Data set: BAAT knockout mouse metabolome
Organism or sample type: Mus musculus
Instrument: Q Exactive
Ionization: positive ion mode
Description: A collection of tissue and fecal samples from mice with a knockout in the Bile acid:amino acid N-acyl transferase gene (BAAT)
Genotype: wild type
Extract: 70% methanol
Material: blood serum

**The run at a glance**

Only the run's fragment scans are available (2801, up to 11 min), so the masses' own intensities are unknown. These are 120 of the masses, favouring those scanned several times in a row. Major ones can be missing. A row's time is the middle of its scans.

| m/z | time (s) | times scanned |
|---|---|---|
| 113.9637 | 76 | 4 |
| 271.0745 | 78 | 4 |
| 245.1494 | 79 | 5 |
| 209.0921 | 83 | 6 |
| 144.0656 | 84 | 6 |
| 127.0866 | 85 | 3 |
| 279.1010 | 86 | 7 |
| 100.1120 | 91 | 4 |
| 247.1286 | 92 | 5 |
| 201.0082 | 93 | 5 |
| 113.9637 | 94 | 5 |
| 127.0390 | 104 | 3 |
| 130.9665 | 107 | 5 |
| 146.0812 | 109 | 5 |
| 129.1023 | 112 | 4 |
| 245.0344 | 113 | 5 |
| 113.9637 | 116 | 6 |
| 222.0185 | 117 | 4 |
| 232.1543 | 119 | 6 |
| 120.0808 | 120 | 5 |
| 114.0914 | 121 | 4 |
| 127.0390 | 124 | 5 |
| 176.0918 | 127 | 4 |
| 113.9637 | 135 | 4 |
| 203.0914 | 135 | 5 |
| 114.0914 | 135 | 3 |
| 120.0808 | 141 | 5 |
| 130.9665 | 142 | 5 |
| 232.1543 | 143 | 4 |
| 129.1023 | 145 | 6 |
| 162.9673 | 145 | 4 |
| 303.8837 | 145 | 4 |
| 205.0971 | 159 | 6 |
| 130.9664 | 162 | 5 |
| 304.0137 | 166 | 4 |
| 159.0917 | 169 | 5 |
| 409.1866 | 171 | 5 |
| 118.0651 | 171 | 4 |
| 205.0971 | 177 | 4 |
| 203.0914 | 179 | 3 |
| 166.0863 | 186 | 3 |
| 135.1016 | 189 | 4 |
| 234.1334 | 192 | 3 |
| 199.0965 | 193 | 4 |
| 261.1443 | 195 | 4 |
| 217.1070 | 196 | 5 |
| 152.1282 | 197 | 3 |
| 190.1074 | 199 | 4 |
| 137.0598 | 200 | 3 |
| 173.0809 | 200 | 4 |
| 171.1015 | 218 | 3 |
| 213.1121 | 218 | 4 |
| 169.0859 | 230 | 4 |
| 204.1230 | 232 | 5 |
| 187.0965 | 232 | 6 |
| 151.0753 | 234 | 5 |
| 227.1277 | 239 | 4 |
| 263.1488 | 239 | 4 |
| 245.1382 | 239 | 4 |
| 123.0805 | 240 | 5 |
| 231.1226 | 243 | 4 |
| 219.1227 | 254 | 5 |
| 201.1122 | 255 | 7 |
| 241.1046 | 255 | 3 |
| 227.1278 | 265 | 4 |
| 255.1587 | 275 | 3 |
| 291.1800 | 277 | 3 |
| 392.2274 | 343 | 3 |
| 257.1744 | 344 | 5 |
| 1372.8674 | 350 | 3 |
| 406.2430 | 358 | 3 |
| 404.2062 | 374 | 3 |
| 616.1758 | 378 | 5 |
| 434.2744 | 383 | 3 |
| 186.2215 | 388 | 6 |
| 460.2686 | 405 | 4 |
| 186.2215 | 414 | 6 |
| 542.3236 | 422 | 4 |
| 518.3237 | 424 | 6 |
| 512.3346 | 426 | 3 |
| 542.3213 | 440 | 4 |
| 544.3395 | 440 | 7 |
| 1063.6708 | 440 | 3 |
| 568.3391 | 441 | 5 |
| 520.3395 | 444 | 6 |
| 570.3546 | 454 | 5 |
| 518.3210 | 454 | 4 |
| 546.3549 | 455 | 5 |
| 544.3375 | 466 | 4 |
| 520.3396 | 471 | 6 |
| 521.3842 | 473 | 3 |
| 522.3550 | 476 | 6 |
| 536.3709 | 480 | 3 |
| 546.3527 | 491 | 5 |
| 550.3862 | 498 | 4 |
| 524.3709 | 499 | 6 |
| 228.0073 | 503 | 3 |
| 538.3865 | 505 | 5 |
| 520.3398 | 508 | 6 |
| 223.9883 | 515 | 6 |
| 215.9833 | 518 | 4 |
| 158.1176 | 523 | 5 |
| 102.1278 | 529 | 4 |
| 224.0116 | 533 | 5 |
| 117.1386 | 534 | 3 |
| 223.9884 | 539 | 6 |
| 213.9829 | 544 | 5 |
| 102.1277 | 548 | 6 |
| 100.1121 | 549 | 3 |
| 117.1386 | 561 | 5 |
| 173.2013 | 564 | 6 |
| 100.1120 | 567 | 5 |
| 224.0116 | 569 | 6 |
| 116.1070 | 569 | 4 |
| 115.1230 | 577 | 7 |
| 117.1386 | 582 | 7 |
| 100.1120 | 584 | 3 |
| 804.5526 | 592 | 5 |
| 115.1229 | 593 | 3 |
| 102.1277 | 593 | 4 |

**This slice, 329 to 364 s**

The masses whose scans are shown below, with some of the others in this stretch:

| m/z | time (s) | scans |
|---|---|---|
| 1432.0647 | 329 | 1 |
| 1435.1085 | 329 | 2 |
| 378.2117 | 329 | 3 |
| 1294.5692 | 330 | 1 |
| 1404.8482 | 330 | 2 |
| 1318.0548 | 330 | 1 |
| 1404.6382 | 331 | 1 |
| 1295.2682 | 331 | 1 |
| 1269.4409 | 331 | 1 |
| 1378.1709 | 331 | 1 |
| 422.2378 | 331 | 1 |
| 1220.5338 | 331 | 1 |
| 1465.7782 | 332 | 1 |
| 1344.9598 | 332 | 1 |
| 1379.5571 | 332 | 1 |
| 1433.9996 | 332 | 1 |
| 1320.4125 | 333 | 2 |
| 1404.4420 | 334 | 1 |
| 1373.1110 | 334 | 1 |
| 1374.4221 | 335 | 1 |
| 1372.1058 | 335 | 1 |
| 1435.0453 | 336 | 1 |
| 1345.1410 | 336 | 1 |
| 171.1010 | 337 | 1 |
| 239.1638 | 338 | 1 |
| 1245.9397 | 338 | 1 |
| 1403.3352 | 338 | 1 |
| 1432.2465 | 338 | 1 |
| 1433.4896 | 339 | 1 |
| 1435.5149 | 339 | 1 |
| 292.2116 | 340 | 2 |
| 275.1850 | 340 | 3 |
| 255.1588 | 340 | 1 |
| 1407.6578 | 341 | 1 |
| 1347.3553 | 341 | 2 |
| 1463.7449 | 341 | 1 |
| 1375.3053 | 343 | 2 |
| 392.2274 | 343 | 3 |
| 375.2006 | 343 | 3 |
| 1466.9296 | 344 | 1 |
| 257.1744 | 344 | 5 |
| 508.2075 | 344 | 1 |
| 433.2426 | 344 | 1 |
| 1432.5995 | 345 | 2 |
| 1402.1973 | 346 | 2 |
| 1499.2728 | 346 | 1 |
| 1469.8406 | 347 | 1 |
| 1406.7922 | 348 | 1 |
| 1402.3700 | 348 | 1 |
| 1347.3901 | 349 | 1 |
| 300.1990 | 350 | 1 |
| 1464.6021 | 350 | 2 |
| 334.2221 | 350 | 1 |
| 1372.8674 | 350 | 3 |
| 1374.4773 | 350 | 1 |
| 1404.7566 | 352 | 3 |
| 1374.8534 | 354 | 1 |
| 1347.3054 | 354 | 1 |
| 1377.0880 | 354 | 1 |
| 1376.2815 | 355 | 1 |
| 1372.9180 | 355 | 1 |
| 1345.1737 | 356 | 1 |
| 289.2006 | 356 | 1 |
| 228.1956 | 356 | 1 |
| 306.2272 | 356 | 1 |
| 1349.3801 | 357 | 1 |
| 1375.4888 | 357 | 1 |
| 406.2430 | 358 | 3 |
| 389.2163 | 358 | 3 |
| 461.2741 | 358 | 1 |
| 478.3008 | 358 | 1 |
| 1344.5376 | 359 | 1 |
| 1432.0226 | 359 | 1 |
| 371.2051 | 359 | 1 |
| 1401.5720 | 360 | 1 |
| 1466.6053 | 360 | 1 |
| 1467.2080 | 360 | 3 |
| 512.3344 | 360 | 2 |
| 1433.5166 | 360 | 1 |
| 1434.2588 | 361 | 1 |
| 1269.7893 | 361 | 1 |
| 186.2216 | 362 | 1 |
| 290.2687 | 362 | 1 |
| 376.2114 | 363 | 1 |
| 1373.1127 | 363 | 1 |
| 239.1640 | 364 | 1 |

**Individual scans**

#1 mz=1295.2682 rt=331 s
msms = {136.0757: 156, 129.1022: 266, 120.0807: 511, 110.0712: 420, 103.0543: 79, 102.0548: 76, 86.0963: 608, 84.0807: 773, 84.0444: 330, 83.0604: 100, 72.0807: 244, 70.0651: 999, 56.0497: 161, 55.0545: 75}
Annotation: Low-mass fragments fit 136.0757 C8H10NO+, 129.1022 C6H13N2O+, 120.0807 C8H10N+, 110.0712 C5H8N3+, 103.0543 C8H7+, 102.0548 C4H8NO2+, 86.0963 C5H12N+, 84.0807 C5H10N+, 84.0444 C4H6NO+, 83.0604 C4H7N2+, 72.0807 C4H10N+, 70.0651 C4H8N+, 56.0497 C3H6N+, 55.0545 C4H7+. Often a marker: 136.0757 (tyrosine immonium), 120.0807 (phenylalanine immonium), 110.0712 (histidine immonium); isomers are possible. No confident formula. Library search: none.

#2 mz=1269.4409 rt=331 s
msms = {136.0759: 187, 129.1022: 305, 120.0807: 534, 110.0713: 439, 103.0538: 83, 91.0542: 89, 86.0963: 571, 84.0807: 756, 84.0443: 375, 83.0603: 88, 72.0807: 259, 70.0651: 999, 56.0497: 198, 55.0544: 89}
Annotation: Low-mass fragments fit 136.0759 C8H10NO+, 129.1022 C6H13N2O+, 120.0807 C8H10N+, 110.0713 C5H8N3+, 103.0538 C8H7+, 91.0542 C7H7+, 86.0963 C5H12N+, 84.0807 C5H10N+, 84.0443 C4H6NO+, 83.0603 C4H7N2+, 72.0807 C4H10N+, 70.0651 C4H8N+, 56.0497 C3H6N+, 55.0544 C4H7+. Often a marker: 136.0759 (tyrosine immonium), 120.0807 (phenylalanine immonium), 110.0713 (histidine immonium); isomers are possible. No confident formula. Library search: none.

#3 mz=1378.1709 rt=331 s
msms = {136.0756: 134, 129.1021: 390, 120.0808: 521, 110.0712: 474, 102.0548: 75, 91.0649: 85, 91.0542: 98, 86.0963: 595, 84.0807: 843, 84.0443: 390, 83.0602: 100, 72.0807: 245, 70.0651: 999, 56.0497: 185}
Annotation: Low-mass fragments fit 136.0756 C8H10NO+, 129.1021 C6H13N2O+, 120.0808 C8H10N+, 110.0712 C5H8N3+, 102.0548 C4H8NO2+, 91.0542 C7H7+, 86.0963 C5H12N+, 84.0807 C5H10N+, 84.0443 C4H6NO+, 83.0602 C4H7N2+, 72.0807 C4H10N+, 70.0651 C4H8N+, 56.0497 C3H6N+. Often a marker: 120.0808 (phenylalanine immonium), 110.0712 (histidine immonium), 86.0963 (leucine or isoleucine immonium); isomers are possible. No confident formula. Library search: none.

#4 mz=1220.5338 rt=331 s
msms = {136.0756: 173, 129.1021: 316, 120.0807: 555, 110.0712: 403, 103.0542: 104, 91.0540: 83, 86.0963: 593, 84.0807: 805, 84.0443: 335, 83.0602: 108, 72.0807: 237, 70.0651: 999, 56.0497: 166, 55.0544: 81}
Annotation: Low-mass fragments fit 136.0756 C8H10NO+, 129.1021 C6H13N2O+, 120.0807 C8H10N+, 110.0712 C5H8N3+, 103.0542 C8H7+, 91.0540 C7H7+, 86.0963 C5H12N+, 84.0807 C5H10N+, 84.0443 C4H6NO+, 83.0602 C4H7N2+, 72.0807 C4H10N+, 70.0651 C4H8N+, 56.0497 C3H6N+, 55.0544 C4H7+. Often a marker: 136.0756 (tyrosine immonium), 120.0807 (phenylalanine immonium), 110.0712 (histidine immonium); isomers are possible. No confident formula. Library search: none.

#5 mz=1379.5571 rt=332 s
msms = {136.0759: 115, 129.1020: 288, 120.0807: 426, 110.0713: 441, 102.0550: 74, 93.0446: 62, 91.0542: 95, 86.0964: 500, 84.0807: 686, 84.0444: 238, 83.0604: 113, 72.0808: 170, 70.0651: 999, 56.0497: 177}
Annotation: Low-mass fragments fit 136.0759 C8H10NO+, 129.1020 C6H13N2O+, 120.0807 C8H10N+, 110.0713 C5H8N3+, 102.0550 C4H8NO2+, 93.0446 C5H5N2+, 91.0542 C7H7+, 86.0964 C5H12N+, 84.0807 C5H10N+, 84.0444 C4H6NO+, 83.0604 C4H7N2+, 72.0808 C4H10N+, 70.0651 C4H8N+, 56.0497 C3H6N+. Often a marker: 120.0807 (phenylalanine immonium), 110.0713 (histidine immonium), 86.0964 (leucine or isoleucine immonium); isomers are possible. No confident formula. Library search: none.

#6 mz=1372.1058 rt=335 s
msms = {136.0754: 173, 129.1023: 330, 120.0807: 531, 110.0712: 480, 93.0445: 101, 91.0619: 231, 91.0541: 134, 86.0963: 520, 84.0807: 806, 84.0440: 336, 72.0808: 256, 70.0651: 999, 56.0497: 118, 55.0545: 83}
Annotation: Low-mass fragments fit 136.0754 C8H10NO+, 129.1023 C6H13N2O+, 120.0807 C8H10N+, 110.0712 C5H8N3+, 93.0445 C5H5N2+, 91.0541 C7H7+, 86.0963 C5H12N+, 84.0807 C5H10N+, 84.0440 C4H6NO+, 72.0808 C4H10N+, 70.0651 C4H8N+, 56.0497 C3H6N+, 55.0545 C4H7+. Often a marker: 136.0754 (tyrosine immonium), 120.0807 (phenylalanine immonium), 110.0712 (histidine immonium); isomers are possible. No confident formula. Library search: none.

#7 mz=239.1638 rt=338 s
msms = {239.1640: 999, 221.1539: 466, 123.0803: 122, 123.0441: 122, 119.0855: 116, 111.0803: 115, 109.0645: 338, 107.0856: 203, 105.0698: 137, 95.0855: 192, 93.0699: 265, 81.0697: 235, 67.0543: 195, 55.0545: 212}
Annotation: Composition C14H23O3+; not identified further.
Peak formulas, by exact mass: 239.1640 = C14H23O3+ precursor | 221.1539 = C14H21O2+ (H2O lost) | 123.0803 = C8H11O+ | 123.0441 = C7H7O2+ | 119.0855 = C9H11+ | 111.0803 = C7H11O+ | 109.0645 = C7H9O+ | 107.0856 = C8H11+ | 105.0698 = C8H9+ | 95.0855 = C7H11+ | 93.0699 = C7H9+ | 81.0697 = C6H9+ | 67.0543 = C5H7+ | 55.0545 = C4H7+

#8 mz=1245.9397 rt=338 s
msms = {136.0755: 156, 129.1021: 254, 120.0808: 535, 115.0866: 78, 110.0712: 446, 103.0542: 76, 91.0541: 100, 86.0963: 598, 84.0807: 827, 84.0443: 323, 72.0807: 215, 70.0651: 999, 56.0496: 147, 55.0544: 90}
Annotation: Low-mass fragments fit 136.0755 C8H10NO+, 129.1021 C6H13N2O+, 120.0808 C8H10N+, 115.0866 C5H11N2O+, 110.0712 C5H8N3+, 103.0542 C8H7+, 91.0541 C7H7+, 86.0963 C5H12N+, 84.0807 C5H10N+, 84.0443 C4H6NO+, 72.0807 C4H10N+, 70.0651 C4H8N+, 56.0496 C3H6N+, 55.0544 C4H7+. Often a marker: 136.0755 (tyrosine immonium), 120.0808 (phenylalanine immonium), 110.0712 (histidine immonium); isomers are possible. No confident formula. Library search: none.

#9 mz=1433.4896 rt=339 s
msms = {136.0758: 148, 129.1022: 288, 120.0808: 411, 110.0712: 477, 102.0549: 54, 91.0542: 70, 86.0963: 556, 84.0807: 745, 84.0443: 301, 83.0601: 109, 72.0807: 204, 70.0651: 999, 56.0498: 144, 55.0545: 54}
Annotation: Low-mass fragments fit 136.0758 C8H10NO+, 129.1022 C6H13N2O+, 120.0808 C8H10N+, 110.0712 C5H8N3+, 102.0549 C4H8NO2+, 91.0542 C7H7+, 86.0963 C5H12N+, 84.0807 C5H10N+, 84.0443 C4H6NO+, 83.0601 C4H7N2+, 72.0807 C4H10N+, 70.0651 C4H8N+, 56.0498 C3H6N+, 55.0545 C4H7+. Often a marker: 120.0808 (phenylalanine immonium), 110.0712 (histidine immonium), 86.0963 (leucine or isoleucine immonium); isomers are possible. No confident formula. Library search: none.

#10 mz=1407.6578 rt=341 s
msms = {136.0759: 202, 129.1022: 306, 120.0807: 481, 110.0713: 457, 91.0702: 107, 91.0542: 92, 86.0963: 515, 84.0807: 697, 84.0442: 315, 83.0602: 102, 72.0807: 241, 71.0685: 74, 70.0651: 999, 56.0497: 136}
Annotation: Low-mass fragments fit 136.0759 C8H10NO+, 129.1022 C6H13N2O+, 120.0807 C8H10N+, 110.0713 C5H8N3+, 91.0542 C7H7+, 86.0963 C5H12N+, 84.0807 C5H10N+, 84.0442 C4H6NO+, 83.0602 C4H7N2+, 72.0807 C4H10N+, 70.0651 C4H8N+, 56.0497 C3H6N+. Often a marker: 136.0759 (tyrosine immonium), 120.0807 (phenylalanine immonium), 110.0713 (histidine immonium); isomers are possible. No confident formula. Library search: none.

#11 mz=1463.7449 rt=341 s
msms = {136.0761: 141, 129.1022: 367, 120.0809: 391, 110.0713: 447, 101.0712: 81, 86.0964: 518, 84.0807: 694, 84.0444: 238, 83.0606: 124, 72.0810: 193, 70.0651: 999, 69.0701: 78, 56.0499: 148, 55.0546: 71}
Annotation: Low-mass fragments fit 136.0761 C8H10NO+, 129.1022 C6H13N2O+, 120.0809 C8H10N+, 110.0713 C5H8N3+, 101.0712 C4H9N2O+, 86.0964 C5H12N+, 84.0807 C5H10N+, 84.0444 C4H6NO+, 83.0606 C4H7N2+, 72.0810 C4H10N+, 70.0651 C4H8N+, 69.0701 C5H9+, 56.0499 C3H6N+, 55.0546 C4H7+. Often a marker: 120.0809 (phenylalanine immonium), 110.0713 (histidine immonium), 86.0964 (leucine or isoleucine immonium); isomers are possible. No confident formula. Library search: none.

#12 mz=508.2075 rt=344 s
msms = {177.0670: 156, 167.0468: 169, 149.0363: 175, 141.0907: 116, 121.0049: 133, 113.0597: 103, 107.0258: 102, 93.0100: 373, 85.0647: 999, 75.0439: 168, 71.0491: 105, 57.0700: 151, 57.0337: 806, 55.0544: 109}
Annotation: Low-mass fragments fit 141.0907 C8H13O2+, 113.0597 C6H9O2+, 85.0647 C5H9O+, 75.0439 C3H7O2+, 71.0491 C4H7O+, 57.0700 C4H9+, 57.0337 C3H5O+, 55.0544 C4H7+. No confident formula. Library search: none.

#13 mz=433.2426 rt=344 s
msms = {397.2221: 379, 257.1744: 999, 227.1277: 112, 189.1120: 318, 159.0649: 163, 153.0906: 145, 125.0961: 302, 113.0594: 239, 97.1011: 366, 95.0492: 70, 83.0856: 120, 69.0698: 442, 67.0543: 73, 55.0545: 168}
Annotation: C21H37O9+; most likely C21H36O9 as [M+H]+. No structure assigned.
Peak formulas, by exact mass: 397.2221 = C21H33O7+ (2 H2O lost) | 257.1744 = C14H25O4+ | 227.1277 = C12H19O4+ | 189.1120 = C9H17O4+ | 159.0649 = C7H11O4+ | 153.0906 = C9H13O2+ | 125.0961 = C8H13O+ | 113.0594 = C6H9O2+ | 97.1011 = C7H13+ | 95.0492 = C6H7O+ | 83.0856 = C6H11+ | 69.0698 = C5H9+ | 67.0543 = C5H7+ | 55.0545 = C4H7+

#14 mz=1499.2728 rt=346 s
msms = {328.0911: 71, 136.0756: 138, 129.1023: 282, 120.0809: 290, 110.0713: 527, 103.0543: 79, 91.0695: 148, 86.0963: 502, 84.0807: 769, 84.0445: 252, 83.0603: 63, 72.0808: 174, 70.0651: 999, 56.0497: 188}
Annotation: Low-mass fragments fit 136.0756 C8H10NO+, 129.1023 C6H13N2O+, 120.0809 C8H10N+, 110.0713 C5H8N3+, 103.0543 C8H7+, 86.0963 C5H12N+, 84.0807 C5H10N+, 84.0445 C4H6NO+, 83.0603 C4H7N2+, 72.0808 C4H10N+, 70.0651 C4H8N+, 56.0497 C3H6N+. Often a marker: 120.0809 (phenylalanine immonium), 110.0713 (histidine immonium), 86.0963 (leucine or isoleucine immonium); isomers are possible. No confident formula. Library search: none.

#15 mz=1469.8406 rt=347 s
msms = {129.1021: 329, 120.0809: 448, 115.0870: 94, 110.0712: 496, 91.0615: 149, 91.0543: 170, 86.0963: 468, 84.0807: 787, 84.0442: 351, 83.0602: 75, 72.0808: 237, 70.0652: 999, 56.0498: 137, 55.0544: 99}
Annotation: Low-mass fragments fit 129.1021 C6H13N2O+, 120.0809 C8H10N+, 115.0870 C5H11N2O+, 110.0712 C5H8N3+, 91.0543 C7H7+, 86.0963 C5H12N+, 84.0807 C5H10N+, 84.0442 C4H6NO+, 83.0602 C4H7N2+, 72.0808 C4H10N+, 70.0652 C4H8N+, 56.0498 C3H6N+, 55.0544 C4H7+. Often a marker: 120.0809 (phenylalanine immonium), 110.0712 (histidine immonium), 91.0543 (benzyl or tropylium); isomers are possible. No confident formula. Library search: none.

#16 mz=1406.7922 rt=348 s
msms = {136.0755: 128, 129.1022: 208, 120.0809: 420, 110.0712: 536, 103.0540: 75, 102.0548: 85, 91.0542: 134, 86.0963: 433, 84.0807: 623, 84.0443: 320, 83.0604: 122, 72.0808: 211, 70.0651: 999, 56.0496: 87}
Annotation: Low-mass fragments fit 136.0755 C8H10NO+, 129.1022 C6H13N2O+, 120.0809 C8H10N+, 110.0712 C5H8N3+, 103.0540 C8H7+, 102.0548 C4H8NO2+, 91.0542 C7H7+, 86.0963 C5H12N+, 84.0807 C5H10N+, 84.0443 C4H6NO+, 83.0604 C4H7N2+, 72.0808 C4H10N+, 70.0651 C4H8N+, 56.0496 C3H6N+. Often a marker: 120.0809 (phenylalanine immonium), 110.0712 (histidine immonium), 86.0963 (leucine or isoleucine immonium); isomers are possible. No confident formula. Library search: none.

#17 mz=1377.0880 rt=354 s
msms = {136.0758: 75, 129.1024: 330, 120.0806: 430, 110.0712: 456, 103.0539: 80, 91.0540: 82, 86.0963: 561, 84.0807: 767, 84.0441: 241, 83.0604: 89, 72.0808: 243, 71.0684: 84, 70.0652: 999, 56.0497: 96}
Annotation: Low-mass fragments fit 136.0758 C8H10NO+, 129.1024 C6H13N2O+, 120.0806 C8H10N+, 110.0712 C5H8N3+, 103.0539 C8H7+, 91.0540 C7H7+, 86.0963 C5H12N+, 84.0807 C5H10N+, 84.0441 C4H6NO+, 83.0604 C4H7N2+, 72.0808 C4H10N+, 70.0652 C4H8N+, 56.0497 C3H6N+. Often a marker: 120.0806 (phenylalanine immonium), 110.0712 (histidine immonium), 86.0963 (leucine or isoleucine immonium); isomers are possible. No confident formula. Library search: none.

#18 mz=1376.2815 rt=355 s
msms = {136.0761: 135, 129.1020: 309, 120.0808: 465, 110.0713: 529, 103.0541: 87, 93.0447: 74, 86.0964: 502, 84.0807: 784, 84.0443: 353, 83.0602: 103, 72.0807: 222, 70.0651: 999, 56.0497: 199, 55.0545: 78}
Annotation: Low-mass fragments fit 129.1020 C6H13N2O+, 120.0808 C8H10N+, 110.0713 C5H8N3+, 103.0541 C8H7+, 93.0447 C5H5N2+, 86.0964 C5H12N+, 84.0807 C5H10N+, 84.0443 C4H6NO+, 83.0602 C4H7N2+, 72.0807 C4H10N+, 70.0651 C4H8N+, 56.0497 C3H6N+, 55.0545 C4H7+. Often a marker: 120.0808 (phenylalanine immonium), 110.0713 (histidine immonium), 86.0964 (leucine or isoleucine immonium); isomers are possible. No confident formula. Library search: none.

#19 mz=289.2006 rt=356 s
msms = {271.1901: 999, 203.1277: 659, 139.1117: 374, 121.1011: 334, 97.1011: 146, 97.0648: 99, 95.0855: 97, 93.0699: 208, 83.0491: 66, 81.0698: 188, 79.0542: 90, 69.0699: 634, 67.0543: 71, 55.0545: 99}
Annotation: [M+H]+ of C15H28O5; best candidate, uncertain: neopentyl glycol sebacate, CC(C)(CO)COC(=O)CCCCCCCCC(=O)O.
Peak formulas, by exact mass: 271.1901 = C15H27O4+ (H2O lost) | 203.1277 = C10H19O4+ (C5H10O lost) | 139.1117 = C9H15O+ | 121.1011 = C9H13+ | 97.1011 = C7H13+ | 97.0648 = C6H9O+ | 95.0855 = C7H11+ | 93.0699 = C7H9+ | 83.0491 = C5H7O+ | 81.0698 = C6H9+ | 79.0542 = C6H7+ | 69.0699 = C5H9+ | 67.0543 = C5H7+ | 55.0545 = C4H7+
Ranked candidates for C15H28O5 [M+H]+: neopentyl glycol sebacate, CC(C)(CO)COC(=O)CCCCCCCCC(=O)O, p=0.51 | 10-(5-hydroxypentoxy)-10-oxodecanoic acid, O=C(O)CCCCCCCCC(=O)OCCCCCO, p=0.04 | 10-(4-hydroxypentoxy)-10-oxodecanoic acid, CC(O)CCCOC(=O)CCCCCCCCC(=O)O, p=0.04 | not listed, p=0.41

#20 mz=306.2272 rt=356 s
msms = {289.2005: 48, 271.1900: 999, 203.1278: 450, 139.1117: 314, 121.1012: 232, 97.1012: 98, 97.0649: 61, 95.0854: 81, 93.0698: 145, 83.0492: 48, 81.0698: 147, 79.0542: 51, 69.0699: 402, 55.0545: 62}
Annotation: Elutes with scan 19, and together they fit one molecule, C15H28O5, as [M+H]+ there and [M+NH4]+ here. The ion is then C15H32NO5+.
Peak formulas, by exact mass: 289.2005 = C15H29O5+ (NH3 lost) | 271.1900 = C15H27O4+ (H2O + NH3 lost) | 203.1278 = C10H19O4+ | 139.1117 = C9H15O+ | 121.1012 = C9H13+ | 97.1012 = C7H13+ | 97.0649 = C6H9O+ | 95.0854 = C7H11+ | 93.0698 = C7H9+ | 83.0492 = C5H7O+ | 81.0698 = C6H9+ | 79.0542 = C6H7+ | 69.0699 = C5H9+ | 55.0545 = C4H7+
Ranked candidates for C15H28O5 [M+NH4]+: neopentyl glycol sebacate, CC(C)(CO)COC(=O)CCCCCCCCC(=O)O, p=0.44 | not listed, p=0.56

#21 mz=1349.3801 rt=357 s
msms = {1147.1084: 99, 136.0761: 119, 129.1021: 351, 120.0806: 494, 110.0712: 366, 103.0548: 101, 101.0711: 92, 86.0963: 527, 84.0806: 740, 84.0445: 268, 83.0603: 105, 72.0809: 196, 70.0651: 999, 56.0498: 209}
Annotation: Low-mass fragments fit 136.0761 C8H10NO+, 129.1021 C6H13N2O+, 120.0806 C8H10N+, 110.0712 C5H8N3+, 101.0711 C4H9N2O+, 86.0963 C5H12N+, 84.0806 C5H10N+, 84.0445 C4H6NO+, 83.0603 C4H7N2+, 72.0809 C4H10N+, 70.0651 C4H8N+, 56.0498 C3H6N+. Often a marker: 120.0806 (phenylalanine immonium), 110.0712 (histidine immonium), 86.0963 (leucine or isoleucine immonium); isomers are possible. No confident formula. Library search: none.

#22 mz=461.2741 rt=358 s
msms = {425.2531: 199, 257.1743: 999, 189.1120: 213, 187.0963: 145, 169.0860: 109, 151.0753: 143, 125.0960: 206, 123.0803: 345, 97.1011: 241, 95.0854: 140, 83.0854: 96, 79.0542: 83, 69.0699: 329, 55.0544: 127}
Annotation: C23H41O9+; most likely C23H40O9 as [M+H]+. No structure assigned.
Peak formulas, by exact mass: 425.2531 = C23H37O7+ (2 H2O lost) | 257.1743 = C14H25O4+ | 189.1120 = C9H17O4+ | 187.0963 = C9H15O4+ | 169.0860 = C9H13O3+ | 151.0753 = C9H11O2+ | 125.0960 = C8H13O+ | 123.0803 = C8H11O+ | 97.1011 = C7H13+ | 95.0854 = C7H11+ | 83.0854 = C6H11+ | 79.0542 = C6H7+ | 69.0699 = C5H9+ | 55.0544 = C4H7+

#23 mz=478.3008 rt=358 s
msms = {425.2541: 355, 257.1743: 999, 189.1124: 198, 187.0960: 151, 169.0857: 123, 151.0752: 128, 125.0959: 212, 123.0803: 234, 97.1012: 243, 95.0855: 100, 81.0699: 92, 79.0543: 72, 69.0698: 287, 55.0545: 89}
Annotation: Comes out with scan 22, and the two masses fit one molecule, C23H40O9, as [M+H]+ there and [M+NH4]+ here. The ion is then C23H44NO9+.
Peak formulas, by exact mass: 425.2541 = C23H37O7+ (2 H2O + NH3 lost) | 257.1743 = C14H25O4+ | 189.1124 = C9H17O4+ | 187.0960 = C9H15O4+ | 169.0857 = C9H13O3+ | 151.0752 = C9H11O2+ | 125.0959 = C8H13O+ | 123.0803 = C8H11O+ | 97.1012 = C7H13+ | 95.0855 = C7H11+ | 81.0699 = C6H9+ | 79.0543 = C6H7+ | 69.0698 = C5H9+ | 55.0545 = C4H7+

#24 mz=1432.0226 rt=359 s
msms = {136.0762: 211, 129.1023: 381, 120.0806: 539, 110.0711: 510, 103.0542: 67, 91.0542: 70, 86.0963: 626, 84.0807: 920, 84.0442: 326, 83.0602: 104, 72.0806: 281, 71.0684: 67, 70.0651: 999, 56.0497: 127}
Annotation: Low-mass fragments fit 129.1023 C6H13N2O+, 120.0806 C8H10N+, 110.0711 C5H8N3+, 103.0542 C8H7+, 91.0542 C7H7+, 86.0963 C5H12N+, 84.0807 C5H10N+, 84.0442 C4H6NO+, 83.0602 C4H7N2+, 72.0806 C4H10N+, 70.0651 C4H8N+, 56.0497 C3H6N+. Often a marker: 120.0806 (phenylalanine immonium), 110.0711 (histidine immonium), 86.0963 (leucine or isoleucine immonium); isomers are possible. No confident formula. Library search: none.

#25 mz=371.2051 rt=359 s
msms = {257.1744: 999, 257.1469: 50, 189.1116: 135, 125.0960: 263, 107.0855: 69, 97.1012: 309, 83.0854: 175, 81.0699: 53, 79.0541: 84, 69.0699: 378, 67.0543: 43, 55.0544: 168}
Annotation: Ion formula probably C19H31O7+. This ion alone may not settle the call.
Peak formulas, by exact mass: 257.1744 = C14H25O4+ | 189.1116 = C9H17O4+ | 125.0960 = C8H13O+ | 107.0855 = C8H11+ | 97.1012 = C7H13+ | 83.0854 = C6H11+ | 81.0699 = C6H9+ | 79.0541 = C6H7+ | 69.0699 = C5H9+ | 67.0543 = C5H7+ | 55.0544 = C4H7+

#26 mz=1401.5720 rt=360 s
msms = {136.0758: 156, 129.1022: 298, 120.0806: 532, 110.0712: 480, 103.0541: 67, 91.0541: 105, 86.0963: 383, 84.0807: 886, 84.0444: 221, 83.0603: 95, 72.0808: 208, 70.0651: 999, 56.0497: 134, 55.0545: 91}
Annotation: Low-mass fragments fit 136.0758 C8H10NO+, 129.1022 C6H13N2O+, 120.0806 C8H10N+, 110.0712 C5H8N3+, 103.0541 C8H7+, 91.0541 C7H7+, 86.0963 C5H12N+, 84.0807 C5H10N+, 84.0444 C4H6NO+, 83.0603 C4H7N2+, 72.0808 C4H10N+, 70.0651 C4H8N+, 56.0497 C3H6N+, 55.0545 C4H7+. Often a marker: 136.0758 (tyrosine immonium), 120.0806 (phenylalanine immonium), 110.0712 (histidine immonium); isomers are possible. No confident formula. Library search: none.

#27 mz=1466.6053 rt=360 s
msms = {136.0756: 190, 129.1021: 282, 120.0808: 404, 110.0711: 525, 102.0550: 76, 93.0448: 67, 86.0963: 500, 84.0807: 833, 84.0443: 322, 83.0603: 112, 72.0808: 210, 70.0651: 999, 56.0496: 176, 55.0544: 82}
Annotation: Low-mass fragments fit 136.0756 C8H10NO+, 129.1021 C6H13N2O+, 120.0808 C8H10N+, 110.0711 C5H8N3+, 102.0550 C4H8NO2+, 93.0448 C5H5N2+, 86.0963 C5H12N+, 84.0807 C5H10N+, 84.0443 C4H6NO+, 83.0603 C4H7N2+, 72.0808 C4H10N+, 70.0651 C4H8N+, 56.0496 C3H6N+, 55.0544 C4H7+. Often a marker: 136.0756 (tyrosine immonium), 120.0808 (phenylalanine immonium), 110.0711 (histidine immonium); isomers are possible. No confident formula. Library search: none.

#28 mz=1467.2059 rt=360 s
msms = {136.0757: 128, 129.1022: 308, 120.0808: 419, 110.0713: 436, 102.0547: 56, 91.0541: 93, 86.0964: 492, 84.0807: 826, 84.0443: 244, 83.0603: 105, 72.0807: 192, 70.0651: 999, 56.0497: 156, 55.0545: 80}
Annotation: Low-mass fragments fit 136.0757 C8H10NO+, 129.1022 C6H13N2O+, 120.0808 C8H10N+, 110.0713 C5H8N3+, 102.0547 C4H8NO2+, 91.0541 C7H7+, 86.0964 C5H12N+, 84.0807 C5H10N+, 84.0443 C4H6NO+, 83.0603 C4H7N2+, 72.0807 C4H10N+, 70.0651 C4H8N+, 56.0497 C3H6N+, 55.0545 C4H7+. Often a marker: 120.0808 (phenylalanine immonium), 110.0713 (histidine immonium), 86.0964 (leucine or isoleucine immonium); isomers are possible. No confident formula. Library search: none.

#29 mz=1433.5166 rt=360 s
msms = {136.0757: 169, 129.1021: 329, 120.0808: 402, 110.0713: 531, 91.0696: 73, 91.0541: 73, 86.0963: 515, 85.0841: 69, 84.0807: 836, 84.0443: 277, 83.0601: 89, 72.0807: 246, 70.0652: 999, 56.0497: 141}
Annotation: Low-mass fragments fit 136.0757 C8H10NO+, 129.1021 C6H13N2O+, 120.0808 C8H10N+, 110.0713 C5H8N3+, 91.0541 C7H7+, 86.0963 C5H12N+, 84.0807 C5H10N+, 84.0443 C4H6NO+, 83.0601 C4H7N2+, 72.0807 C4H10N+, 70.0652 C4H8N+, 56.0497 C3H6N+. Often a marker: 136.0757 (tyrosine immonium), 120.0808 (phenylalanine immonium), 110.0713 (histidine immonium); isomers are possible. No confident formula. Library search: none.

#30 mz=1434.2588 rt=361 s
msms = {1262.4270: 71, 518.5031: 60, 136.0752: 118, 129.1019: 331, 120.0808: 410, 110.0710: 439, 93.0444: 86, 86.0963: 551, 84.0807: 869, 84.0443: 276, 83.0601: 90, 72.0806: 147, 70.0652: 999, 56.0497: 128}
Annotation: Low-mass fragments fit 136.0752 C8H10NO+, 129.1019 C6H13N2O+, 120.0808 C8H10N+, 110.0710 C5H8N3+, 93.0444 C5H5N2+, 86.0963 C5H12N+, 84.0807 C5H10N+, 84.0443 C4H6NO+, 83.0601 C4H7N2+, 72.0806 C4H10N+, 70.0652 C4H8N+, 56.0497 C3H6N+. Often a marker: 120.0808 (phenylalanine immonium), 110.0710 (histidine immonium), 86.0963 (leucine or isoleucine immonium); isomers are possible. No confident formula. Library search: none.

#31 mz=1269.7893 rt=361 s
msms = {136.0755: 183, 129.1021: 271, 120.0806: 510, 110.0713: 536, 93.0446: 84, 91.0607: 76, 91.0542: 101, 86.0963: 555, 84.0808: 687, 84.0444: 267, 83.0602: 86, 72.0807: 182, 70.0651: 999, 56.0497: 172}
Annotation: Low-mass fragments fit 136.0755 C8H10NO+, 129.1021 C6H13N2O+, 120.0806 C8H10N+, 110.0713 C5H8N3+, 93.0446 C5H5N2+, 91.0542 C7H7+, 86.0963 C5H12N+, 84.0808 C5H10N+, 84.0444 C4H6NO+, 83.0602 C4H7N2+, 72.0807 C4H10N+, 70.0651 C4H8N+, 56.0497 C3H6N+. Often a marker: 136.0755 (tyrosine immonium), 120.0806 (phenylalanine immonium), 110.0713 (histidine immonium); isomers are possible. No confident formula. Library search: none.

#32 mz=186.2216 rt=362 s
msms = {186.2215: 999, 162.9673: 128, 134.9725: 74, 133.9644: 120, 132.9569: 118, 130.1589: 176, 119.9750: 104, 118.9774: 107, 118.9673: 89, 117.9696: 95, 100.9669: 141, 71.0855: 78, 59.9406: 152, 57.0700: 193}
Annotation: Composition C12H28N+; not identified further.

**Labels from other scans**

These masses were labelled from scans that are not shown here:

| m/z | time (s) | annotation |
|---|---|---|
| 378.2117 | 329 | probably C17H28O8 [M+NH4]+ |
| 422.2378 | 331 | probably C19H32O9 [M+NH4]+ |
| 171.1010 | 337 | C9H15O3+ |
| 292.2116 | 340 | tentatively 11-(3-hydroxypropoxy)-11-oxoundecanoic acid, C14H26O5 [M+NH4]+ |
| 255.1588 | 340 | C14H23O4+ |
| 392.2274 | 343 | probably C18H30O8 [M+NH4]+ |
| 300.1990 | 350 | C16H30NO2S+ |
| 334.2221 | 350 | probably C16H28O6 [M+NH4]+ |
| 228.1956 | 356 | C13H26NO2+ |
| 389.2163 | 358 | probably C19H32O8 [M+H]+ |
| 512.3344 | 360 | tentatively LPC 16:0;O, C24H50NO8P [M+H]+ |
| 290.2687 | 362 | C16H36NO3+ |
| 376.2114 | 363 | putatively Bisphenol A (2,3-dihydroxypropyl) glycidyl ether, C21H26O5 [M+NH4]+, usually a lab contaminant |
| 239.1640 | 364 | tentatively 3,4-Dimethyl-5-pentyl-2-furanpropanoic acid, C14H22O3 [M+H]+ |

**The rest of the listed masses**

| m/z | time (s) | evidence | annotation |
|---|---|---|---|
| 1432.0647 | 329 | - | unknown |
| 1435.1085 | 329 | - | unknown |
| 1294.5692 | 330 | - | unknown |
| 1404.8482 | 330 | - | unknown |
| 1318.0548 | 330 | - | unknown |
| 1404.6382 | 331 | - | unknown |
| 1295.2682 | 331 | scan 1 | unknown |
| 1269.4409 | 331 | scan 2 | unknown |
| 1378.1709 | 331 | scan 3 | unknown |
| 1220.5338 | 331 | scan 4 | unknown |
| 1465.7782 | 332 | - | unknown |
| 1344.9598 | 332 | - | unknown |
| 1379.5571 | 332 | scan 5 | unknown |
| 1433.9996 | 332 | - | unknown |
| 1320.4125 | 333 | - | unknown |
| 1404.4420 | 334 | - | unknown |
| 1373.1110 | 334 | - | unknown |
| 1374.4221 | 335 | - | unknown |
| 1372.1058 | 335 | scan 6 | unknown |
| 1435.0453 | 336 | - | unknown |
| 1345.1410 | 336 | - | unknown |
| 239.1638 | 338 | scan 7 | C14H23O3+ |
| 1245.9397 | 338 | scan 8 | unknown |
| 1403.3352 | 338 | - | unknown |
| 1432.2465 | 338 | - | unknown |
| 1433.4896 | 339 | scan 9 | unknown |
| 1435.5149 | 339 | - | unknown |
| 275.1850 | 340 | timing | probably [M+H]+ of the molecule that gives 292.2116 (tentatively 11-(3-hydroxypropoxy)-11-oxoundecanoic acid) |
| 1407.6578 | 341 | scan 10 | unknown |
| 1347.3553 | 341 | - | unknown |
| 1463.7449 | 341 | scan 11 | unknown |
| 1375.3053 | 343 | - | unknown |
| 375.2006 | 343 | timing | probably [M+H]+ of the molecule that gives 392.2274 (C18H30O8) |
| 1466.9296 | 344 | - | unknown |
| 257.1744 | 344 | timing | probably [M+H-H2O]+ of the molecule that gives 292.2116 (tentatively 11-(3-hydroxypropoxy)-11-oxoundecanoic acid) |
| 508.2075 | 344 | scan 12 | unknown |
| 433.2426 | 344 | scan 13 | probably C21H36O9 [M+H]+ |
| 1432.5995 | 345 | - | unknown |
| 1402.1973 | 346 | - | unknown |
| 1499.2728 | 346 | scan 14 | unknown |
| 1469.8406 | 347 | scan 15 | unknown |
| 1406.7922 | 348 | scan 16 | unknown |
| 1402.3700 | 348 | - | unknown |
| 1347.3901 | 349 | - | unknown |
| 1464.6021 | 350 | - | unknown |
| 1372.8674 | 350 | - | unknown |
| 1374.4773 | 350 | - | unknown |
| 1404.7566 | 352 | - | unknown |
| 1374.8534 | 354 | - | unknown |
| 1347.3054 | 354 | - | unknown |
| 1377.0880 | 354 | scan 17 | unknown |
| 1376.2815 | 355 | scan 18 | unknown |
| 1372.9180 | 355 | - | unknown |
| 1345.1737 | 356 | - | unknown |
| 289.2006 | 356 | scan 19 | tentatively neopentyl glycol sebacate, C15H28O5 [M+H]+, usually a lab contaminant |
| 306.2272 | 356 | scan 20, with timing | probably [M+NH4]+ of the molecule that gives 289.2006 (tentatively neopentyl glycol sebacate), usually a lab contaminant |
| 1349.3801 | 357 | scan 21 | unknown |
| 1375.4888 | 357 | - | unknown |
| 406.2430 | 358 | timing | probably [M+NH4]+ of the molecule that gives 389.2163 (C19H32O8) |
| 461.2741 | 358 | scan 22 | probably C23H40O9 [M+H]+ |
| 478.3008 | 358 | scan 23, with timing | probably [M+NH4]+ of the molecule that gives 461.2741 (C23H40O9) |
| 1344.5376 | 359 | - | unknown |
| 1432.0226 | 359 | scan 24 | unknown |
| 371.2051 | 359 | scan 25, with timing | probably [M+H-H2O]+ of the molecule that gives 389.2163 (C19H32O8) |
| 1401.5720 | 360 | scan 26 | unknown |
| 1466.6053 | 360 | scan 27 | unknown |
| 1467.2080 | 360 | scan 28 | unknown |
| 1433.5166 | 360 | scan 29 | unknown |
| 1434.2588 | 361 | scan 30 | unknown |
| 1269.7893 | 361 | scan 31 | unknown |
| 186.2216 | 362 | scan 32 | probably C12H28N+ |
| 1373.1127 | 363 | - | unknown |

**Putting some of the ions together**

- At 340 s, 3 masses probably come from one molecule, tentatively 11-(3-hydroxypropoxy)-11-oxoundecanoic acid (C14H26O5): 292.2116 [M+NH4]+, 275.1850 [M+H]+ and 257.1744 [M+H-H2O]+.
- At 343 s, 2 masses probably come from one molecule, C18H30O8: 392.2274 [M+NH4]+ and 375.2006 [M+H]+.
- At 356 s, 2 masses probably come from one molecule, tentatively neopentyl glycol sebacate (C15H28O5), usually a lab contaminant: 289.2006 [M+H]+ and 306.2272 [M+NH4]+.
- At 358 s, 3 masses probably come from one molecule, C19H32O8: 389.2163 [M+H]+, 406.2430 [M+NH4]+ and 371.2051 [M+H-H2O]+.
- At 358 s, 2 masses probably come from one molecule, C23H40O9: 461.2741 [M+H]+ and 478.3008 [M+NH4]+.